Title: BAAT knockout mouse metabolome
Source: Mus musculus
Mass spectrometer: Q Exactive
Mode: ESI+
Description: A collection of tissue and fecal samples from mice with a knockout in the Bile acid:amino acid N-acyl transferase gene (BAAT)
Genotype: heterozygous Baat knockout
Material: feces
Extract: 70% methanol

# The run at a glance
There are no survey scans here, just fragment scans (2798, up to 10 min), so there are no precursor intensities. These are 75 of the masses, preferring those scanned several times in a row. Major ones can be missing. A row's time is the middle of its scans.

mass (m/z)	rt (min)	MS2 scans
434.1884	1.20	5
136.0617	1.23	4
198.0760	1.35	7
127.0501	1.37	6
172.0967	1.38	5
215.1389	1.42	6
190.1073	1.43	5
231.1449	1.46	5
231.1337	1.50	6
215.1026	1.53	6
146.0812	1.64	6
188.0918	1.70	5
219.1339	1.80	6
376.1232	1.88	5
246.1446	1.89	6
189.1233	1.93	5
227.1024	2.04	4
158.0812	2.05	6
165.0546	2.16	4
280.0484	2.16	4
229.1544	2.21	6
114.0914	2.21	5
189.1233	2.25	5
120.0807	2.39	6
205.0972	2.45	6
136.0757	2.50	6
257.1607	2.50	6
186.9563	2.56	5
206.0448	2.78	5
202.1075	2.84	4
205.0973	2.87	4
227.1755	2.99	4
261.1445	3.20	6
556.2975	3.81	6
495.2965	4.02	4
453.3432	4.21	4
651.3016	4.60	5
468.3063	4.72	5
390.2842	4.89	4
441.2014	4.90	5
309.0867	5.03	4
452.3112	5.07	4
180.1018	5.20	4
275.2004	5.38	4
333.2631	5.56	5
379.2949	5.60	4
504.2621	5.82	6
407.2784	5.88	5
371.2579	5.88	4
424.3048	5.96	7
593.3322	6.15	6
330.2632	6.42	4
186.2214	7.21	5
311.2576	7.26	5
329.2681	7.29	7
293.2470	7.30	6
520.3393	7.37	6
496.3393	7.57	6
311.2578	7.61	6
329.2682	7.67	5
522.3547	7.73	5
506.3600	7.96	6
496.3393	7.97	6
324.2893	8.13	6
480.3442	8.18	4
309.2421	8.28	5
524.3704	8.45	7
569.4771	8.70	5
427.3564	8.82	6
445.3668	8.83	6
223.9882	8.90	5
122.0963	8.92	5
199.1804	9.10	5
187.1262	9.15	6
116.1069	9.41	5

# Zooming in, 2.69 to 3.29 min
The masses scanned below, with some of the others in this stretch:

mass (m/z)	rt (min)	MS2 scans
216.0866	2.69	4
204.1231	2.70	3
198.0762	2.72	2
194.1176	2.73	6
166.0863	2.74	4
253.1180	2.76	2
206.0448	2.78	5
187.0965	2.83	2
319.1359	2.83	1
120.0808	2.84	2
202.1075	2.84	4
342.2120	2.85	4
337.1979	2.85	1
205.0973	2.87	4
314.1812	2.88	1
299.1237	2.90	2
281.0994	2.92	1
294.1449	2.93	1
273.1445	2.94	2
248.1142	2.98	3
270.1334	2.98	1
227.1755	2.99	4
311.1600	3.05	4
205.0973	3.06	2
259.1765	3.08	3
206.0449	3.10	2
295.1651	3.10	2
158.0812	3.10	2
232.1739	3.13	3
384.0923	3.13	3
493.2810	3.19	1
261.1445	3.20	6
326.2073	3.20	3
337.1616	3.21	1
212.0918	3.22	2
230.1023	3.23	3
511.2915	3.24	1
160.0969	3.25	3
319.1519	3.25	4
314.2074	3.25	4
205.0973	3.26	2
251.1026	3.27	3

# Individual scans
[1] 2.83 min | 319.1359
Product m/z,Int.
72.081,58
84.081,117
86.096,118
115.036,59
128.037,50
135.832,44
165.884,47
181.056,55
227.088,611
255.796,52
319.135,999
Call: Small ions: 86.096 C5H12N+, 84.081 C5H10N+, 72.081 C4H10N+. Often a marker: 86.096 (leucine or isoleucine immonium), 84.081 (lysine or pipecolate immonium); isomers are possible.

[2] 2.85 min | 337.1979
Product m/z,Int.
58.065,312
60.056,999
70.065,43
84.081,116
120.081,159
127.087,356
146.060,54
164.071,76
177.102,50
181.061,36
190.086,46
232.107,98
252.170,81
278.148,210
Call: Small ions: 127.087 C6H11N2O+, 120.081 C8H10N+, 84.081 C5H10N+, 58.065 C3H8N+. Often a marker: 120.081 (phenylalanine immonium); isomers are possible. Formula candidates: C15H25N6O3+ 0.27.

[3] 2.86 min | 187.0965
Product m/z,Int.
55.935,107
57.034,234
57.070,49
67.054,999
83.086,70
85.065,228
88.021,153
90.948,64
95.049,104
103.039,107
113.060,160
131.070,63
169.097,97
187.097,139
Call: C9H15O4+; most likely C9H14O4 as [M+H]+. No structure assigned. This scan alone may not settle the call.
Annotated peaks:
- m/z 57.034 C3H5O+
- m/z 57.070 C4H9+
- m/z 67.054 C5H7+
- m/z 83.086 C6H11+
- m/z 85.065 C5H9O+
- m/z 95.049 C6H7O+
- m/z 103.039 C4H7O3+
- m/z 113.060 C6H9O2+
- m/z 131.070 C6H11O3+
- m/z 187.097 precursor

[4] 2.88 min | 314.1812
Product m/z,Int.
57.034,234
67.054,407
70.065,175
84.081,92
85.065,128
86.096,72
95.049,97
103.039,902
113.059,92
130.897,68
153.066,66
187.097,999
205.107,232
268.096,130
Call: Formula candidates: C12H28NO8+ 0.59. Under C12H28NO8+: peaks explained: 205.107 C9H17O5+, 187.097 C9H15O4+, 113.059 C6H9O2+, 103.039 C4H7O3+, 95.049 C6H7O+, 85.065 C5H9O+, 67.054 C5H7+, 57.034 C3H5O+.

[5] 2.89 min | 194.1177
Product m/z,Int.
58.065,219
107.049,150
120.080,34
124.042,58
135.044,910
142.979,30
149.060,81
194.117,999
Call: Tentatively (4-carboxyphenyl)methyl-trimethylazanium, C[N+](C)(C)Cc1ccc(C(=O)O)cc1 (C11H16NO2, [M]+).
Chance of each structure for C11H16NO2 [M]+:
- (4-carboxyphenyl)methyl-trimethylazanium, C[N+](C)(C)Cc1ccc(C(=O)O)cc1, p=56%
- (3-carboxyphenyl)methyl-trimethylazanium, C[N+](C)(C)Cc1cccc(C(=O)O)c1, p=6%
- not listed, p=38%
Annotated peaks:
- m/z 58.065 C3H8N+
- m/z 107.049 C7H7O+
- m/z 135.044 C8H7O2+
- m/z 149.060 C9H9O2+
- m/z 194.117 precursor

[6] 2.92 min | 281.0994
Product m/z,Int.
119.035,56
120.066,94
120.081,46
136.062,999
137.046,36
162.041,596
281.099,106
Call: Tentatively 3-hydroxy-2-(7H-purin-6-ylcarbamoylamino)butanoic acid, CC(O)C(NC(=O)Nc1ncnc2nc[nH]c12)C(=O)O (C10H12N6O4, [M+H]+).
Chance of each structure for C10H12N6O4 [M+H]+:
- 3-hydroxy-2-(7H-purin-6-ylcarbamoylamino)butanoic acid, CC(O)C(NC(=O)Nc1ncnc2nc[nH]c12)C(=O)O, p=65%
- not listed, p=35%
Annotated peaks:
- m/z 119.035 C5H3N4+
- m/z 120.066 C4H10NO3+
- m/z 136.062 C5H6N5+
- m/z 162.041 C6H4N5O+
- m/z 281.099 precursor

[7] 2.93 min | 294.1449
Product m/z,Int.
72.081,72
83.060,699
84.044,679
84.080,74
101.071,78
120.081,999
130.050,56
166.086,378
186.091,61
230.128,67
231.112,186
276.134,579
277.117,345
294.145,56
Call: Tentatively Gln-Phe, NC(=O)CCC(N)C(=O)NC(Cc1ccccc1)C(=O)O or a related isomer (C14H19N3O4, [M+H]+).
Annotated peaks:
- m/z 72.081 C4H10N+
- m/z 83.060 C4H7N2+
- m/z 84.044 C4H6NO+
- m/z 84.080 C5H10N+
- m/z 101.071 C4H9N2O+
- m/z 120.081 C8H10N+
- m/z 130.050 C5H8NO3+
- m/z 166.086 C9H12NO2+
- m/z 186.091 C12H12NO+
- m/z 230.128 C13H16N3O+
- m/z 231.112 C13H15N2O2+
- m/z 276.134 C14H18N3O3+
- m/z 277.117 C14H17N2O4+
- m/z 294.145 precursor

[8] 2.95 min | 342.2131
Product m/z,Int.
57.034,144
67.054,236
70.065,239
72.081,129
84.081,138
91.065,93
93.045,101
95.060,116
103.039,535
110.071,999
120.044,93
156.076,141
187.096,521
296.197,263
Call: Formula candidates: C15H28N5O4+ 0.73. The first would be C15H27N5O4 as [M+H]+. Under C15H28N5O4+: fragments: 187.096 C9H15O4+, 156.076 C6H10N3O2+, 120.044 C7H6NO+, 110.071 C5H8N3+, 103.039 C4H7O3+, 95.060 C5H7N2+, 93.045 C5H5N2+, 84.081 C5H10N+, 72.081 C4H10N+, 70.065 C4H8N+, 67.054 C5H7+, 57.034 C3H5O+.

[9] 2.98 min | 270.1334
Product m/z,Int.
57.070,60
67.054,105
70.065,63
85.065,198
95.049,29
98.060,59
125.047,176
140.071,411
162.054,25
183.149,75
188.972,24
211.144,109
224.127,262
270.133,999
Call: C13H20NO5+; most likely C13H19NO5 as [M+H]+. No structure assigned. This scan alone may not settle the call.
Annotated peaks:
- m/z 57.070 C4H9+
- m/z 67.054 C5H7+
- m/z 70.065 C4H8N+
- m/z 85.065 C5H9O+
- m/z 95.049 C6H7O+
- m/z 98.060 C5H8NO+
- m/z 125.047 C6H7NO2+•
- m/z 140.071 C7H10NO2+
- m/z 224.127 C12H18NO3+
- m/z 270.133 precursor

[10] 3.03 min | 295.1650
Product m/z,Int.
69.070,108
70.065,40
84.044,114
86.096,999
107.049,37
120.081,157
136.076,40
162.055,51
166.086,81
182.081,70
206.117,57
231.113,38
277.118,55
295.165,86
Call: Tentatively H-Leu-Tyr-OH, CC(C)CC(N)C(=O)NC(Cc1ccc(O)cc1)C(=O)O or a related isomer (C15H22N2O4, [M+H]+).
Annotated peaks:
- m/z 69.070 C5H9+
- m/z 70.065 C4H8N+
- m/z 84.044 C4H6NO+
- m/z 86.096 C5H12N+
- m/z 120.081 C8H10N+
- m/z 162.055 C9H8NO2+
- m/z 166.086 C9H12NO2+
- m/z 182.081 C9H12NO3+
- m/z 206.117 C12H16NO2+
- m/z 295.165 precursor

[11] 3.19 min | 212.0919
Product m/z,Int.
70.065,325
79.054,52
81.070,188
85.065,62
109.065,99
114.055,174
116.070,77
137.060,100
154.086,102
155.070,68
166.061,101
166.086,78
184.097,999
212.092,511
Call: Tentatively the lipid FA 8:2;O2 amide of glycine (C10H15NO5, [M+H-H2O]+).
Annotated peaks:
- m/z 70.065 C4H8N+
- m/z 79.054 C6H7+
- m/z 81.070 C6H9+
- m/z 85.065 C5H9O+
- m/z 109.065 C7H9O+
- m/z 114.055 C5H8NO2+
- m/z 116.070 C5H10NO2+
- m/z 137.060 C8H9O2+
- m/z 154.086 C8H12NO2+
- m/z 155.070 C8H11O3+
- m/z 166.061 C9H10O3+•
- m/z 166.086 C9H12NO2+
- m/z 184.097 C9H14NO3+
- m/z 212.092 precursor

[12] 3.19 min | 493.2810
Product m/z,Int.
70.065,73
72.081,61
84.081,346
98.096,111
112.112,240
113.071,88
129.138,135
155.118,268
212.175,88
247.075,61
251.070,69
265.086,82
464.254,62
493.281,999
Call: Tentatively O=C1CC2NCCCNCCCCN(CCCN1)C(=O)C1c3c(cccc32)OC1c1ccc(O)cc1 or a related isomer (C28H36N4O4, [M+H]+).
Annotated peaks:
- m/z 70.065 C4H8N+
- m/z 72.081 C4H10N+
- m/z 84.081 C5H10N+
- m/z 98.096 C6H12N+
- m/z 112.112 C7H14N+
- m/z 113.071 C5H9N2O+
- m/z 129.138 C7H17N2+
- m/z 155.118 C8H15N2O+
- m/z 212.175 C11H22N3O+
- m/z 247.075 C17H11O2+
- m/z 251.070 C16H11O3+
- m/z 265.086 C17H13O3+
- m/z 464.254 C27H34N3O4+
- m/z 493.281 precursor

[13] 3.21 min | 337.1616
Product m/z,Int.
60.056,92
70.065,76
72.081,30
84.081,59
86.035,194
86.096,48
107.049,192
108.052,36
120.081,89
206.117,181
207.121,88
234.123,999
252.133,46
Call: Tentative composition C14H21N6O4+. This ion alone may not settle the call.
Annotated peaks:
- m/z 70.065 C4H8N+
- m/z 84.081 C5H10N+
- m/z 86.096 C5H12N+
- m/z 107.049 C7H7O+
- m/z 120.081 C8H10N+
- m/z 234.123 C12H16N3O2+

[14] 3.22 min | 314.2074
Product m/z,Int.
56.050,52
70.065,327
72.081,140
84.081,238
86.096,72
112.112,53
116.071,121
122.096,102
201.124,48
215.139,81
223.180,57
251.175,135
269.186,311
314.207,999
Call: Ion formula C15H28N3O4+; adduct and structure open. This scan alone may not settle the call.
Annotated peaks:
- m/z 56.050 C3H6N+
- m/z 70.065 C4H8N+
- m/z 72.081 C4H10N+
- m/z 84.081 C5H10N+
- m/z 86.096 C5H12N+
- m/z 112.112 C7H14N+
- m/z 116.071 C5H10NO2+
- m/z 122.096 C8H12N+
- m/z 201.124 C9H17N2O3+
- m/z 215.139 C10H19N2O3+
- m/z 223.180 C13H23N2O+
- m/z 251.175 C14H23N2O2+
- m/z 269.186 C14H25N2O3+
- m/z 314.207 precursor

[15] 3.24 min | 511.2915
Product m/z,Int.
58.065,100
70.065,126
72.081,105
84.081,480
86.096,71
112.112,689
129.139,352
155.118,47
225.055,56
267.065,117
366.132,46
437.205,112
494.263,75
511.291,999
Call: Tentative composition C28H39N4O5+. This ion alone may not settle the call.
Annotated peaks:
- m/z 58.065 C3H8N+
- m/z 70.065 C4H8N+
- m/z 72.081 C4H10N+
- m/z 84.081 C5H10N+
- m/z 86.096 C5H12N+
- m/z 112.112 C7H14N+
- m/z 129.139 C7H17N2+
- m/z 155.118 C8H15N2O+
- m/z 225.055 C14H9O3+
- m/z 267.065 C16H11O4+
- m/z 366.132 C21H20NO5+
- m/z 494.263 C28H36N3O5+
- m/z 511.291 precursor

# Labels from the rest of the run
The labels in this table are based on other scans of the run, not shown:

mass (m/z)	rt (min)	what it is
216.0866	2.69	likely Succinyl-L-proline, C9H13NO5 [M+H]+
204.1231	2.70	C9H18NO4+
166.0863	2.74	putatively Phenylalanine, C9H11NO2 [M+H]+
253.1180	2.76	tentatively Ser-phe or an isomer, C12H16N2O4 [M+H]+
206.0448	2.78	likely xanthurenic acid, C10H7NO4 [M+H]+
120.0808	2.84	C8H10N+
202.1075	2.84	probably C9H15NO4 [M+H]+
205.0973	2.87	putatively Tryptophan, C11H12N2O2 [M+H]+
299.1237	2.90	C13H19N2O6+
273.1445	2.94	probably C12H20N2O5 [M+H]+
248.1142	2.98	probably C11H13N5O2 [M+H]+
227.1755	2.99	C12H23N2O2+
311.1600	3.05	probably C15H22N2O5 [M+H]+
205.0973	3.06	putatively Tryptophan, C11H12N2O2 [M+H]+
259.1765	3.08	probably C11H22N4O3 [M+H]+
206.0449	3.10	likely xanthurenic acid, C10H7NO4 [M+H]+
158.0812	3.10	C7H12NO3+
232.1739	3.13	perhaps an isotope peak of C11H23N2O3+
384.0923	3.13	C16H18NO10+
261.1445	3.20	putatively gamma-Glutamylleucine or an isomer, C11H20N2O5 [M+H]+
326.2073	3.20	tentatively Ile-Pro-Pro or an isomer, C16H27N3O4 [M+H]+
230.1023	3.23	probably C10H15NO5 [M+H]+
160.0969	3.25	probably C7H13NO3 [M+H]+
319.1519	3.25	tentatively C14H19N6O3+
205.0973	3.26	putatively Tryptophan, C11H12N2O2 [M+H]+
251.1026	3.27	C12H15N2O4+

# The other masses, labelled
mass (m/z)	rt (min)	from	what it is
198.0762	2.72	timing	probably [M+H-H2O]+ of the molecule that gives 216.0866 (likely Succinyl-L-proline)
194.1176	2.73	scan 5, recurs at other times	tentatively (4-carboxyphenyl)methyl-trimethylazanium, C11H16NO2 [M]+, usually a lab contaminant (perhaps background, or a peak's tail)
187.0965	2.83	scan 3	probably C9H14O4 [M+H]+
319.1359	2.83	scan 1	no label
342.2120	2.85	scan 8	no label
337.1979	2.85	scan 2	no label
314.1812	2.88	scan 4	no label
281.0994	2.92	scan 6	tentatively 3-hydroxy-2-(7H-purin-6-ylcarbamoylamino)butanoic acid, C10H12N6O4 [M+H]+
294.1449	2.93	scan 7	tentatively Gln-Phe or an isomer, C14H19N3O4 [M+H]+
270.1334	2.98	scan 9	probably C13H19NO5 [M+H]+
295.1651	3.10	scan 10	tentatively H-Leu-Tyr-OH or an isomer, C15H22N2O4 [M+H]+
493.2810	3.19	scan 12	tentatively O=C1CC2NCCCNCCCCN(CCCN1)C(=O)C1c3c(cccc32)OC1c1ccc(O)cc1 or an isomer, C28H36N4O4 [M+H]+
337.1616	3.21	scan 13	tentatively C14H21N6O4+
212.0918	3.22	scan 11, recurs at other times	tentatively FA 8:2;O2 amide of glycine, C10H15NO5 [M+H-H2O]+ (perhaps background, or a peak's tail)
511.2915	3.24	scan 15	tentatively C28H39N4O5+
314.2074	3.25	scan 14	probably C15H28N3O4+

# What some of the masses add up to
- At 2.69 min, 2 masses probably come from one molecule, likely Succinyl-L-proline (C9H13NO5): 216.0866 [M+H]+ and 198.0762 [M+H-H2O]+.